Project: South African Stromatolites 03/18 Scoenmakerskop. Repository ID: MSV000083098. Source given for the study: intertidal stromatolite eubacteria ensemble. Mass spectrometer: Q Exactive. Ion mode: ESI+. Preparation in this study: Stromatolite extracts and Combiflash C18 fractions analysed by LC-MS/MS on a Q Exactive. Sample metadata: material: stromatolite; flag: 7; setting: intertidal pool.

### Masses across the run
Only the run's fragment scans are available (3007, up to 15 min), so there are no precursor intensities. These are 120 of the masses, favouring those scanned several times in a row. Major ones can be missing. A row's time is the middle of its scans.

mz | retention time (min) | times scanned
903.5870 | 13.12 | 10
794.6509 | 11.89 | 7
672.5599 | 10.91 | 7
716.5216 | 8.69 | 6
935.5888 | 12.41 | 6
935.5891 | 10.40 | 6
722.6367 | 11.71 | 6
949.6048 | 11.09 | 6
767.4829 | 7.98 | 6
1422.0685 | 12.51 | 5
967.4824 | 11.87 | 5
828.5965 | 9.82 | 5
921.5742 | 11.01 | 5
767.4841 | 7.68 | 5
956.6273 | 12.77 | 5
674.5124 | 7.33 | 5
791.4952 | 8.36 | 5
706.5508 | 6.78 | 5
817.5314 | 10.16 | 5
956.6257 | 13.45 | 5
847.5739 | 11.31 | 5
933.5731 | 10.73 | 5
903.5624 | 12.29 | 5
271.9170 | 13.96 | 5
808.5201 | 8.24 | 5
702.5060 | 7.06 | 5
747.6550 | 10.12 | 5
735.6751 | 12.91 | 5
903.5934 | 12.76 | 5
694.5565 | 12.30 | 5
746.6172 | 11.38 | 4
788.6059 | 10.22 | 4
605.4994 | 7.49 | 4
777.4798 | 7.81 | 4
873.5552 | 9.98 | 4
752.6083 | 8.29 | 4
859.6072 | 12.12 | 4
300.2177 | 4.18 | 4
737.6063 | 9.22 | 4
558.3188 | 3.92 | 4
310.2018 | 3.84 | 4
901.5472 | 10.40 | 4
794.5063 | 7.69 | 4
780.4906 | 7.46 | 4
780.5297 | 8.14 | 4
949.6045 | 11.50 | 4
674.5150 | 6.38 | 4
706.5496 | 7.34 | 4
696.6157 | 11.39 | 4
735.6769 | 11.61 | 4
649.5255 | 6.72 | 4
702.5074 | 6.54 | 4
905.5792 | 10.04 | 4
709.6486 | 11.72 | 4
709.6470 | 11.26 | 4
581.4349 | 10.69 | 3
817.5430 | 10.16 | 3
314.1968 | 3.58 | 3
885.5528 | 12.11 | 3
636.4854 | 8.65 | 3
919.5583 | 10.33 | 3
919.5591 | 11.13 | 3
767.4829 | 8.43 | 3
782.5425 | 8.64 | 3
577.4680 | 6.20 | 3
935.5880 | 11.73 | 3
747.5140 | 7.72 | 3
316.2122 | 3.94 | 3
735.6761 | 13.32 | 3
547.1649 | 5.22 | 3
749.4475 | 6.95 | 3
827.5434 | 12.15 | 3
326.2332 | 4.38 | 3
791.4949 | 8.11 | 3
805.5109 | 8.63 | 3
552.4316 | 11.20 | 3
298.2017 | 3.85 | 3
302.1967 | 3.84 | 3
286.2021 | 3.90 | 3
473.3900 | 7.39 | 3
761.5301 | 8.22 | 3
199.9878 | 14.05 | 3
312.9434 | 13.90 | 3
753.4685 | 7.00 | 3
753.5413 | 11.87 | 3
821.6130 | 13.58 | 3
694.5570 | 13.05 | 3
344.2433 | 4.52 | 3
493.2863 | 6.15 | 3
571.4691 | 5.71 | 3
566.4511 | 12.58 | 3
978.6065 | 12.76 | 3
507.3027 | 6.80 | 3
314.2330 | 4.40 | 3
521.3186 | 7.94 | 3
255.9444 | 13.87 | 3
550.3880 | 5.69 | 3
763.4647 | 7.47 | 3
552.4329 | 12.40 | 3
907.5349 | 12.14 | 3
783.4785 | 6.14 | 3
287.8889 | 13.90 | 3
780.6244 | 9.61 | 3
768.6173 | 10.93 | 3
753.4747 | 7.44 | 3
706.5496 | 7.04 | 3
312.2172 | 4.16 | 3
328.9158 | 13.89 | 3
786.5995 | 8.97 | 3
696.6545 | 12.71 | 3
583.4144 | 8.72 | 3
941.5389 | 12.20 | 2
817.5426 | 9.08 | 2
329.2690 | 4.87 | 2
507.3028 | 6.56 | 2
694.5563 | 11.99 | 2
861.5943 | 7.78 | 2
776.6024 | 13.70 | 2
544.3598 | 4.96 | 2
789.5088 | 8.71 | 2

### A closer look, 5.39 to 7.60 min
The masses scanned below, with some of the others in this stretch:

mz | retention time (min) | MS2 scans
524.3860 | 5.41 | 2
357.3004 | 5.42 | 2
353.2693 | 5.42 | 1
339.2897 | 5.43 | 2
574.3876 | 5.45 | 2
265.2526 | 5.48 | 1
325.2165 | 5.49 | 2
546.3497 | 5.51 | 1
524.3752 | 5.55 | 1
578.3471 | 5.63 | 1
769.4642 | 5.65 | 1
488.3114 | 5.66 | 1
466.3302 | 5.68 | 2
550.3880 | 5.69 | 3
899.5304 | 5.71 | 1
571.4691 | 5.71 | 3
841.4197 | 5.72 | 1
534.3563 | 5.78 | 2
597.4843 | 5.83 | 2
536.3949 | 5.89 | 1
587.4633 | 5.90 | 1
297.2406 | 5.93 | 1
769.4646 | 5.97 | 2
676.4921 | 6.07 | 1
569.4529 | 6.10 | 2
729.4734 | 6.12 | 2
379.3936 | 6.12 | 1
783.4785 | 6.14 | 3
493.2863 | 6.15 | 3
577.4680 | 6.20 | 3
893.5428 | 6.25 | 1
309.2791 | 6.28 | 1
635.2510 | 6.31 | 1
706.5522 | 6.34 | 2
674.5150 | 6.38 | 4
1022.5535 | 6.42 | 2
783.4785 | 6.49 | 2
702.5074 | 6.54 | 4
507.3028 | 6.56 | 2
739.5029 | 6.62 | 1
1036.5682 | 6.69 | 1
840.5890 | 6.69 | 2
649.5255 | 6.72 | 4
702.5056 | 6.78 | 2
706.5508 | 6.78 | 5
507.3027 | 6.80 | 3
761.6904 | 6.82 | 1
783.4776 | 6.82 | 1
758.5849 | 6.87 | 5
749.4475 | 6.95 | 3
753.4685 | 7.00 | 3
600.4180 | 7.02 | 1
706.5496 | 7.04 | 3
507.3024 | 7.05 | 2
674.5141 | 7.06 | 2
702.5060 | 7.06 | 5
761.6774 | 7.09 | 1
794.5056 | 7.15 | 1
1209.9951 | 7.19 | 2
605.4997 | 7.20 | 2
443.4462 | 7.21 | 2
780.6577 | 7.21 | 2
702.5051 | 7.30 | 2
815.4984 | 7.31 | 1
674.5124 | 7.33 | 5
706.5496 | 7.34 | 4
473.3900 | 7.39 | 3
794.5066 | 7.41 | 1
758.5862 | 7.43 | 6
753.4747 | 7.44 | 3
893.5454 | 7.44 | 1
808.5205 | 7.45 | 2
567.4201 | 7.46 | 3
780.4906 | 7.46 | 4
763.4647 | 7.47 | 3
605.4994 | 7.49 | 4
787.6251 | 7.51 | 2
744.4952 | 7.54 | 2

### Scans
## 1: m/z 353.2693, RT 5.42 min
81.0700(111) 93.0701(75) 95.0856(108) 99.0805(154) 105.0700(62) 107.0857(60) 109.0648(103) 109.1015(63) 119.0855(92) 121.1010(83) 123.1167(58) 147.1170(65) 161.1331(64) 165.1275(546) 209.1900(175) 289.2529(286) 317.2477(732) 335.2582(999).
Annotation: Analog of FA 18:2;O; mass difference +56.0262, +C3H4O. (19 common, 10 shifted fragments) So [M+H]+ of C21H36O4. The formula is firmer than the structure.
Fragment ions:
  81.0700 C6H9+
  93.0701 C7H9+
  95.0856 C7H11+
  99.0805 C6H11O+
  105.0700 C8H9+
  107.0857 C8H11+
  109.1015 C8H13+
  119.0855 C9H11+
  121.1010 C9H13+
  123.1167 C9H15+
  147.1170 C11H15+
  161.1331 C12H17+
  165.1275 C11H17O+
  289.2529 C20H33O+ (CH2O2 + H2O lost)
  317.2477 C21H33O2+ (2 H2O lost)
  335.2582 C21H35O3+ (H2O lost)

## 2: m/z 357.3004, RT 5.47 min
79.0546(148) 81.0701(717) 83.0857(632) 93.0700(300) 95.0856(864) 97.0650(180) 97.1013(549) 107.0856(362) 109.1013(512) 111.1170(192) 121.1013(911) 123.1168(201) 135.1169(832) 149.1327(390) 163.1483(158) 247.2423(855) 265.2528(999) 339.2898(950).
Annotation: C21H40O4, seen as [M+H]+: MG 18:1. Belongs to monoacylglycerol.
Fragment ions:
  81.0701 C6H9+
  83.0857 C6H11+
  93.0700 C7H9+
  95.0856 C7H11+
  97.0650 C6H9O+
  97.1013 C7H13+
  107.0856 C8H11+
  109.1013 C8H13+
  111.1170 C8H15+
  121.1013 C9H13+
  123.1168 C9H15+
  135.1169 C10H15+
  149.1327 C11H17+
  163.1483 C12H19+
  247.2423 C18H31+
  265.2528 C18H33O+ (C3H8O3 lost)
  339.2898 C21H39O3+ (H2O lost)

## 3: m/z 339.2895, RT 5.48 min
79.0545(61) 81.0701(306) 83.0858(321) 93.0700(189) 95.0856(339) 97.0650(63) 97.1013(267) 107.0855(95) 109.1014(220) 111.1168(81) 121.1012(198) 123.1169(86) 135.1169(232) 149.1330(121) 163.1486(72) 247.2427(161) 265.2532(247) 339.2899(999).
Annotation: Appears at about the same time as scan 2, and together they fit one molecule, C21H40O4, as [M+H]+ there and [M+H-H2O]+ here. So this ion is probably C21H39O3+.
Fragment ions:
  79.0545 C6H7+
  81.0701 C6H9+
  83.0858 C6H11+
  93.0700 C7H9+
  95.0856 C7H11+
  97.0650 C6H9O+
  97.1013 C7H13+
  107.0855 C8H11+
  109.1014 C8H13+
  111.1168 C8H15+
  121.1012 C9H13+
  123.1169 C9H15+
  135.1169 C10H15+
  149.1330 C11H17+
  163.1486 C12H19+
  247.2427 C18H31+ (C3H8O3 lost)
  265.2532 C18H33O+ (C3H6O2 lost)
  339.2899 C21H39O3+ (precursor)

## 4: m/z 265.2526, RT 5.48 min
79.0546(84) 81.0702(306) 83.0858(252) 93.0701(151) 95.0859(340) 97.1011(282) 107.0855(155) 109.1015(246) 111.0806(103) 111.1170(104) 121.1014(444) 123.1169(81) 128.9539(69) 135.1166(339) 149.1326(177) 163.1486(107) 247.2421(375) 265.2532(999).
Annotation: Ion formula C18H33O+; adduct and structure open. (p = 1.00). Likely class: Fatty Acyls.
Fragment ions:
  79.0546 C6H7+
  81.0702 C6H9+
  83.0858 C6H11+
  93.0701 C7H9+
  95.0859 C7H11+
  97.1011 C7H13+
  107.0855 C8H11+
  109.1015 C8H13+
  111.0806 C7H11O+
  111.1170 C8H15+
  121.1014 C9H13+
  123.1169 C9H15+
  135.1166 C10H15+
  149.1326 C11H17+
  163.1486 C12H19+
  247.2421 C18H31+ (H2O lost)
  265.2532 C18H33O+ (precursor)

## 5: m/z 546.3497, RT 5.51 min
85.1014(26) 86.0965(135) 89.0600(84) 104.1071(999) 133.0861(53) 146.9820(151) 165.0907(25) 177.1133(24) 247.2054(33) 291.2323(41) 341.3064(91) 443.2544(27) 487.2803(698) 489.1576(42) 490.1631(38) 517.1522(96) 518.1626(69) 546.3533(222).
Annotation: Best ion formula, uncertain: C24H52NO12+. The call may need more than this one scan. (p = 0.54).
Fragment ions:
  89.0600 C4H9O2+
  133.0861 C6H13O3+
  291.2323 C19H31O2+
  341.3064 C21H41O3+
  546.3533 C24H52NO12+ (precursor)

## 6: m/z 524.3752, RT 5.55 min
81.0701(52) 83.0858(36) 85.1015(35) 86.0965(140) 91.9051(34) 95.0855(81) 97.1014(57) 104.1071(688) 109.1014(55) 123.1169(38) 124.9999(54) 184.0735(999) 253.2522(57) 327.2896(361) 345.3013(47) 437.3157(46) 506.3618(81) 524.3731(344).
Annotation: Tentative formulas, best first: C33H50NO4+, score 0.84. If C33H50NO4+: peaks explained: 506.3618 C33H48NO3+, 345.3013 C20H41O4+, 327.2896 C20H39O3+, 253.2522 C17H33O+, 109.1014 C8H13+, 104.1071 C5H14NO+, 97.1014 C7H13+, 95.0855 C7H11+, 86.0965 C5H12N+, 81.0701 C6H9+.

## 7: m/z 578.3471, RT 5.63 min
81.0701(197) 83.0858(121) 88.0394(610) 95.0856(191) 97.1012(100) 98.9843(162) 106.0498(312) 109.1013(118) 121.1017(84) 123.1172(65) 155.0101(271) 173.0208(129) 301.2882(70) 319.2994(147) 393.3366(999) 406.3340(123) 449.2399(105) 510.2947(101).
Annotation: A weak lead: LPS 22:2, C28H52NO9P, [M+H]+. (p = 0.67).
Fragment ions:
  81.0701 C6H9+
  83.0858 C6H11+
  88.0394 C3H6NO2+
  95.0856 C7H11+
  97.1012 C7H13+
  98.9843 H4O4P+
  106.0498 C3H8NO3+
  109.1013 C8H13+
  121.1017 C9H13+
  123.1172 C9H15+
  155.0101 C3H8O5P+
  173.0208 C3H10O6P+
  301.2882 C22H37+
  319.2994 C22H39O+
  393.3366 C25H45O3+

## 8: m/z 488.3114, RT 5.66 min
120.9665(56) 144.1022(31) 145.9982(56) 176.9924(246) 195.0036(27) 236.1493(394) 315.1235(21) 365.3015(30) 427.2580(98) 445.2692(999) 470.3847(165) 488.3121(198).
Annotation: A weak lead: LPE O-18:1, C23H48NO6P, [M+Na]+. (p = 0.58).
Fragment ions:
  145.9982 C2H6NNaO3P+
  176.9924 C3H7NaO5P+
  427.2580 C21H41NaO5P+ (C2H7NO lost)
  445.2692 C21H43NaO6P+ (C2H5N lost)
  488.3121 C23H48NNaO6P+ (precursor)

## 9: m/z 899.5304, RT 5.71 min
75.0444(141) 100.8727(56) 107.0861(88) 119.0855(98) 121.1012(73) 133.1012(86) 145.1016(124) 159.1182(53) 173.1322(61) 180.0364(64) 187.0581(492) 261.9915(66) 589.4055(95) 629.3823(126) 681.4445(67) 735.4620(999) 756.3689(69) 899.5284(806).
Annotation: By mass alone: 173.1322 C13H17+, 145.1016 C11H13+, 133.1012 C10H13+, 121.1012 C9H13+, 119.0855 C9H11+, 107.0861 C8H11+, 75.0444 C3H7O2+.

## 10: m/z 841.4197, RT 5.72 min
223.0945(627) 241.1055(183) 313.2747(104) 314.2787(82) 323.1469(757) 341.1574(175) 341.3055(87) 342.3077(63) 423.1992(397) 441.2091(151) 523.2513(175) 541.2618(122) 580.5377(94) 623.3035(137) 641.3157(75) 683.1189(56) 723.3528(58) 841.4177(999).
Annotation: Best ion formula, uncertain: C40H66NaO17+. (p = 0.68).
Fragment ions:
  223.0945 C10H16NaO4+
  241.1055 C10H18NaO5+
  313.2747 C19H37O3+
  323.1469 C15H24NaO6+
  341.1574 C15H26NaO7+
  341.3055 C21H41O3+
  423.1992 C20H32NaO8+
  441.2091 C20H34NaO9+
  523.2513 C25H40NaO10+
  541.2618 C25H42NaO11+
  623.3035 C30H48NaO12+
  841.4177 C40H66NaO17+ (precursor)

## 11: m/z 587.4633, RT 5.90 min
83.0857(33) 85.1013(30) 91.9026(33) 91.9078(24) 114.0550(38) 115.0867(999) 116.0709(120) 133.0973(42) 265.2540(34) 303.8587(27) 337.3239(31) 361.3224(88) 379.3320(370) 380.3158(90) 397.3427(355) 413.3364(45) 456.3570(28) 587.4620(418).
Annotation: Tentative formulas, best first: C32H63N2O7+, score 0.80. If C32H63N2O7+: fragment formulas: 413.3364 C23H45N2O4+, 397.3427 C23H45N2O3+, 380.3158 C23H42NO3+, 379.3320 C23H43N2O2+, 133.0973 C5H13N2O2+, 116.0709 C5H10NO2+, 115.0867 C5H11N2O+.

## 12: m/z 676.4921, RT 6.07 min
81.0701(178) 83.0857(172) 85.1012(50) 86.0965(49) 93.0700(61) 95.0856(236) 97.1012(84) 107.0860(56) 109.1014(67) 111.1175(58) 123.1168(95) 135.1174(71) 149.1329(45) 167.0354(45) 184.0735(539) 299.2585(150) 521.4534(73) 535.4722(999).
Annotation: Ion formula C36H71NO8P+; adduct and structure open. (p = 1.00). Likely class: Glycerophospholipids.
Fragment ions:
  81.0701 C6H9+
  83.0857 C6H11+
  85.1012 C6H13+
  86.0965 C5H12N+
  93.0700 C7H9+
  95.0856 C7H11+
  97.1012 C7H13+
  107.0860 C8H11+
  109.1014 C8H13+
  111.1175 C8H15+
  123.1168 C9H15+
  135.1174 C10H15+
  149.1329 C11H17+
  184.0735 C5H15NO4P+
  299.2585 C18H35O3+
  535.4722 C34H63O4+

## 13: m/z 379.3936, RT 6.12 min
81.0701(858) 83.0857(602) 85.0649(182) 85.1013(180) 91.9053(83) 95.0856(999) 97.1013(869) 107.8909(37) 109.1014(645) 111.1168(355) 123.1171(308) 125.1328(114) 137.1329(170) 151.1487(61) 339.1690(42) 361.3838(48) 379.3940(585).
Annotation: Ion formula C26H51O+; adduct and structure open. (p = 0.98).
Fragment ions:
  81.0701 C6H9+
  83.0857 C6H11+
  85.0649 C5H9O+
  85.1013 C6H13+
  95.0856 C7H11+
  97.1013 C7H13+
  109.1014 C8H13+
  111.1168 C8H15+
  123.1171 C9H15+
  125.1328 C9H17+
  137.1329 C10H17+
  151.1487 C11H19+
  361.3838 C26H49+ (H2O lost)
  379.3940 C26H51O+ (precursor)

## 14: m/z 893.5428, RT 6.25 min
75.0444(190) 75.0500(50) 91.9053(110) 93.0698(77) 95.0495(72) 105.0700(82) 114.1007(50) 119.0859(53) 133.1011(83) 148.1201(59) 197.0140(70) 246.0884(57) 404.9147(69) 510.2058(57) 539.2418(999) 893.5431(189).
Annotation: By mass alone: 133.1011 C10H13+, 119.0859 C9H11+, 105.0700 C8H9+, 95.0495 C6H7O+, 93.0698 C7H9+, 75.0444 C3H7O2+.

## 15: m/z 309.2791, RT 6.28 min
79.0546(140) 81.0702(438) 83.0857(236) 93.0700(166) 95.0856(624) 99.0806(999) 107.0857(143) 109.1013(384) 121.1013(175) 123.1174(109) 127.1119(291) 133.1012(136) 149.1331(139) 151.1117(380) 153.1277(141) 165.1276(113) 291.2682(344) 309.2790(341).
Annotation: Likely formula C20H36O2 ([M+H]+, ion C20H37O2+). (p = 0.81).
Fragment ions:
  79.0546 C6H7+
  81.0702 C6H9+
  83.0857 C6H11+
  93.0700 C7H9+
  95.0856 C7H11+
  99.0806 C6H11O+
  107.0857 C8H11+
  109.1013 C8H13+
  121.1013 C9H13+
  123.1174 C9H15+
  127.1119 C8H15O+
  133.1012 C10H13+
  149.1331 C11H17+
  151.1117 C10H15O+
  153.1277 C10H17O+
  165.1276 C11H17O+
  291.2682 C20H35O+ (H2O lost)
  309.2790 C20H37O2+ (precursor)

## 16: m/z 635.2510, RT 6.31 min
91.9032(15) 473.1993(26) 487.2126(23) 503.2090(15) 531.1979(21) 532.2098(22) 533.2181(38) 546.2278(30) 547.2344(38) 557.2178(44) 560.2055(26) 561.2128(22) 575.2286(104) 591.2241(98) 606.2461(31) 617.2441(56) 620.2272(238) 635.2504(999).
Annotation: Tentative formulas, best first: C36H35N4O7+, score 0.10. Neutral losses: C2H4O2 to 575.2286, C6H10O5 to 473.1993.

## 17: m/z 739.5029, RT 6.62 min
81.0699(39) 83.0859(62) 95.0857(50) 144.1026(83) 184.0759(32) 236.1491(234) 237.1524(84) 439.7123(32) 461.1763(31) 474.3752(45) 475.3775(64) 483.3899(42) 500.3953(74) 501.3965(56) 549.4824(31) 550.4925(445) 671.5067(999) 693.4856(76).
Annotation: By mass alone: 144.1026 C7H14NO2+, 83.0859 C6H11+.

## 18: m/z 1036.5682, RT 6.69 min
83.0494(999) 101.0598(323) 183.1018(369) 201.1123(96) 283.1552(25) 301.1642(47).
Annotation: Best ion formula, uncertain: C50H86NO21+. (p = 0.66).
Fragment ions:
  83.0494 C5H7O+
  101.0598 C5H9O2+
  183.1018 C10H15O3+
  201.1123 C10H17O4+
  301.1642 C15H25O6+

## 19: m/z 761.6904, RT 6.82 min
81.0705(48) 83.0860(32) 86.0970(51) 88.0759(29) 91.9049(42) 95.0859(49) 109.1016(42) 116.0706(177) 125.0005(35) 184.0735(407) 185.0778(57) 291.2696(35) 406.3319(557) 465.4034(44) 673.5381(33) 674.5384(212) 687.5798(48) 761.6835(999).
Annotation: By mass alone: 116.0706 C5H10NO2+, 109.1016 C8H13+, 95.0859 C7H11+, 88.0759 C4H10NO+, 86.0970 C5H12N+, 83.0860 C6H11+, 81.0705 C6H9+.

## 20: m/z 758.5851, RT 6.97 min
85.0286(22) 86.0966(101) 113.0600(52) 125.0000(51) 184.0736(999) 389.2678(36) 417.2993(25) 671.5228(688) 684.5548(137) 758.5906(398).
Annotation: Tentative formulas, best first: C39H81N3NaO9+, score 0.21. By mass alone: 113.0600 C6H9O2+, 86.0966 C5H12N+.

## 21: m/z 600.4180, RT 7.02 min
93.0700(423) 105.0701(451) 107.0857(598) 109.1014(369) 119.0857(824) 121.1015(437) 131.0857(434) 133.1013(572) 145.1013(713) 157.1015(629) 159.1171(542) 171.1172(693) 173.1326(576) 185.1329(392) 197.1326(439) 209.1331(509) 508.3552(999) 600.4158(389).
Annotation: Tentative formulas, best first: C36H59NO4P+, score 0.26. By mass alone: 173.1326 C13H17+, 171.1172 C13H15+, 159.1171 C12H15+, 157.1015 C12H13+, 145.1013 C11H13+, 133.1013 C10H13+, 131.0857 C10H11+, 121.1015 C9H13+, 119.0857 C9H11+, 109.1014 C8H13+, 107.0857 C8H11+, 105.0701 C8H9+, 93.0700 C7H9+.

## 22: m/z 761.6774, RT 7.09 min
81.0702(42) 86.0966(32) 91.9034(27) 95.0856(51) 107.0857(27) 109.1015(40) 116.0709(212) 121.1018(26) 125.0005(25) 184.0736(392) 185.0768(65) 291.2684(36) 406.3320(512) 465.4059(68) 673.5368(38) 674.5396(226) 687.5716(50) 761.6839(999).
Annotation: By mass alone: 121.1018 C9H13+, 116.0709 C5H10NO2+, 109.1015 C8H13+, 107.0857 C8H11+, 95.0856 C7H11+, 86.0966 C5H12N+, 81.0702 C6H9+.

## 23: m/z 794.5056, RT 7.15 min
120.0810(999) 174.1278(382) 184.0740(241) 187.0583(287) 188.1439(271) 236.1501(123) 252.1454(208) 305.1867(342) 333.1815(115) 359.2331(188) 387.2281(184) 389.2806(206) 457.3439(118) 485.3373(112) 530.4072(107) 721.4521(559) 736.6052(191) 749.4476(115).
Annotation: Neutral losses: C2H7N to 749.4476. By mass alone: 174.1278 C12H16N+, 120.0810 C8H10N+. Possible markers: 120.0810 (phenylalanine immonium).

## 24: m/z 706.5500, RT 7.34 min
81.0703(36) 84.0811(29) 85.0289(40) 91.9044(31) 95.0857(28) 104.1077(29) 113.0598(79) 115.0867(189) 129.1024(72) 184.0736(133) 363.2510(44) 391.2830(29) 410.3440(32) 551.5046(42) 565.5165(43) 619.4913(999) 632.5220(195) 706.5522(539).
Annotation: Tentative formulas, best first: C37H77N3O7P+, score 0.26. By mass alone: 129.1024 C6H13N2O+, 115.0867 C5H11N2O+, 113.0598 C6H9O2+.

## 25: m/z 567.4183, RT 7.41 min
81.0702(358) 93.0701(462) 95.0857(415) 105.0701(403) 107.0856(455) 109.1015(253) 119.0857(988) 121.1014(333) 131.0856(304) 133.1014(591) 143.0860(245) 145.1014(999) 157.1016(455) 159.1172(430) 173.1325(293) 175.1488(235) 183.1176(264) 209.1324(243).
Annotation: Likely formula C40H54O2 ([M+H]+, ion C40H55O2+). (p = 0.85). Likely class: Prenol lipids.
Fragment ions:
  81.0702 C6H9+
  93.0701 C7H9+
  95.0857 C7H11+
  105.0701 C8H9+
  107.0856 C8H11+
  109.1015 C8H13+
  119.0857 C9H11+
  121.1014 C9H13+
  131.0856 C10H11+
  133.1014 C10H13+
  143.0860 C11H11+
  145.1014 C11H13+
  157.1016 C12H13+
  159.1172 C12H15+
  173.1325 C13H17+
  175.1488 C13H19+
  183.1176 C14H15+
  209.1324 C16H17+

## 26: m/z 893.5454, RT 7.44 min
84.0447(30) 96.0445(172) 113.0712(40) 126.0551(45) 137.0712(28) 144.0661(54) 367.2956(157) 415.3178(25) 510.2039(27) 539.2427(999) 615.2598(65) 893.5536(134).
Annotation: By mass alone: 144.0661 C6H10NO3+, 96.0445 C5H6NO+.

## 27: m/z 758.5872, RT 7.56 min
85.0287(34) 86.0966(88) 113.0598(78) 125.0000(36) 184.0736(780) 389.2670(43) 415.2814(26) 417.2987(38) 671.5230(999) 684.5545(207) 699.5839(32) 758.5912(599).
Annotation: Tentative formulas, best first: C39H81N3NaO9+, score 0.61. Top candidate: [M+Na]+ of C39H81N3O9. If C39H81N3NaO9+: fragment formulas: 684.5545 C38H74N3O7+, 671.5230 C37H71N2O8+, 113.0598 C6H9O2+, 86.0966 C5H12N+.

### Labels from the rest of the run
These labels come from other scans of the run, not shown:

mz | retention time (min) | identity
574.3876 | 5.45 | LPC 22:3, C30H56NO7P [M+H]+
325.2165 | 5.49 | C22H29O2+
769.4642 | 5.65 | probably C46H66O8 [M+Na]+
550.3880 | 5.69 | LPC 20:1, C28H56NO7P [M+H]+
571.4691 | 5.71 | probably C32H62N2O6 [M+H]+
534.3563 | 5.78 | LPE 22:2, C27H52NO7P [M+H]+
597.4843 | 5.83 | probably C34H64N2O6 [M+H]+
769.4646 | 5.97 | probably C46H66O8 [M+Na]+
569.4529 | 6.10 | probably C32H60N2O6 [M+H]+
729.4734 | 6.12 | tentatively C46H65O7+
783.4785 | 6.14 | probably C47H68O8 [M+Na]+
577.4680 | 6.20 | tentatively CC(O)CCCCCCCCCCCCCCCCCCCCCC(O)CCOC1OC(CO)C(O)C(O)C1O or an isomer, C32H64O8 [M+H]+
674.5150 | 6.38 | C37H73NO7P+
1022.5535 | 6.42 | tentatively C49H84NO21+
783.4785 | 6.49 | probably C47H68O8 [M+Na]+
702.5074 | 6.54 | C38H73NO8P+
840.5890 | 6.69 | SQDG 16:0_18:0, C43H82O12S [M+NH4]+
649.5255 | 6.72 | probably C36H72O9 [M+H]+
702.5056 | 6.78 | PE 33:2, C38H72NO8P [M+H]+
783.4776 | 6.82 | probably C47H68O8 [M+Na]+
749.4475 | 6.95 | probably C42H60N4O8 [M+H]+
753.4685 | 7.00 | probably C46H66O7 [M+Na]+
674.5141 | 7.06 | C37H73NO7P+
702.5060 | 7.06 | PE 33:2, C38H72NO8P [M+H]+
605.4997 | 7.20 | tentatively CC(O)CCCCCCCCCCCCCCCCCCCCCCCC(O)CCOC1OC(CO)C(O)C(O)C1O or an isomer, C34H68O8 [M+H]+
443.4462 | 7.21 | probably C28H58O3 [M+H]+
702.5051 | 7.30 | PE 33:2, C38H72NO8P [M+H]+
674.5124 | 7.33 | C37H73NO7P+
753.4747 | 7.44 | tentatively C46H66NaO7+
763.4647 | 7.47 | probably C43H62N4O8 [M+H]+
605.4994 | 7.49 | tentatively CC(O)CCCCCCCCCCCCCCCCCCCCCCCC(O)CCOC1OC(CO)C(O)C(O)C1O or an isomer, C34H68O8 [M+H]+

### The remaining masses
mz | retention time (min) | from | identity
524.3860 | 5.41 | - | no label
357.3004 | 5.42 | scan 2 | putatively MG 18:1, C21H40O4 [M+H]+
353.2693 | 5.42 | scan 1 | probably C21H36O4 [M+H]+
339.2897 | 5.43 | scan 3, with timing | probably [M+H-H2O]+ of the molecule that gives 357.3004 (putatively MG 18:1)
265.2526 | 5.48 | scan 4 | C18H33O+
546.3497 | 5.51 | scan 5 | tentatively C24H52NO12+
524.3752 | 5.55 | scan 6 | no label
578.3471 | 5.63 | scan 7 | tentatively LPS 22:2, C28H52NO9P [M+H]+
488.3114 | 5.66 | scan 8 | tentatively LPE O-18:1, C23H48NO6P [M+Na]+
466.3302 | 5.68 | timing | probably [M+H]+ of the molecule that gives 488.3114 (tentatively LPE O-18:1)
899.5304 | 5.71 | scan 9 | no label
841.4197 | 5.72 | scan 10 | tentatively C40H66NaO17+
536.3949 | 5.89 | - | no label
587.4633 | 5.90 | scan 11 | no label
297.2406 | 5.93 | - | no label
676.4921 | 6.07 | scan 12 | C36H71NO8P+
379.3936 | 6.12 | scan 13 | C26H51O+
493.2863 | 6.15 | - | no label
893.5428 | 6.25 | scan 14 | no label
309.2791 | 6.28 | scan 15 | probably C20H36O2 [M+H]+
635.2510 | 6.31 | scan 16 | no label
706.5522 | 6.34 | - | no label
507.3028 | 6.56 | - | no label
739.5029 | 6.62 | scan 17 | no label
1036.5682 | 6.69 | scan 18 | tentatively C50H86NO21+
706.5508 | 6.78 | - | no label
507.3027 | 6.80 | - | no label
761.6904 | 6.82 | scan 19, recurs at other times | no label (perhaps background, or a peak's tail)
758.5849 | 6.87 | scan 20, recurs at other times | no label (perhaps background, or a peak's tail)
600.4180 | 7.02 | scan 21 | no label
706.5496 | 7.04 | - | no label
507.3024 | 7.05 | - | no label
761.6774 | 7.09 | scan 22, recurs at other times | no label (perhaps background, or a peak's tail)
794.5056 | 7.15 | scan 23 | no label
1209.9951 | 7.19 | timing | probably [2M+H]+ of the molecule that gives 605.4997 (C34H68O8)
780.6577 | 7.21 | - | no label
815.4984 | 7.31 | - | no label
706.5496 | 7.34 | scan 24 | no label
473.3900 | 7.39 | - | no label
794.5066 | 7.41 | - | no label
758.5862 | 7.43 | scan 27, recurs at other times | no label (perhaps background, or a peak's tail)
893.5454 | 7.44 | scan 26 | no label
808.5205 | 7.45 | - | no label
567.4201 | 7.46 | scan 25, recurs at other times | probably C40H54O2 [M+H]+ (perhaps background, or a peak's tail)
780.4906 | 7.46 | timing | probably [M+NH4]+ of the molecule that gives 763.4647 (C43H62N4O8)
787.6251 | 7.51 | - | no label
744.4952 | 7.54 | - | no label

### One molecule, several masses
- At 5.42 min, 2 masses probably come from one molecule, putatively MG 18:1 (C21H40O4): 357.3004 [M+H]+ and 339.2897 [M+H-H2O]+.
- At 5.66 min, 2 masses probably come from one molecule, tentatively LPE O-18:1 (C23H48NO6P): 488.3114 [M+Na]+ and 466.3302 [M+H]+.
- At 7.20 min, 2 masses probably come from one molecule, tentatively CC(O)CCCCCCCCCCCCCCCCCCCCCCCC(O)CCOC1OC(CO)C(O)C(O)C1O or an isomer (C34H68O8): 605.4997 [M+H]+ and 1209.9951 [2M+H]+.
- At 7.47 min, 2 masses probably come from one molecule, C43H62N4O8: 763.4647 [M+H]+ and 780.4906 [M+NH4]+.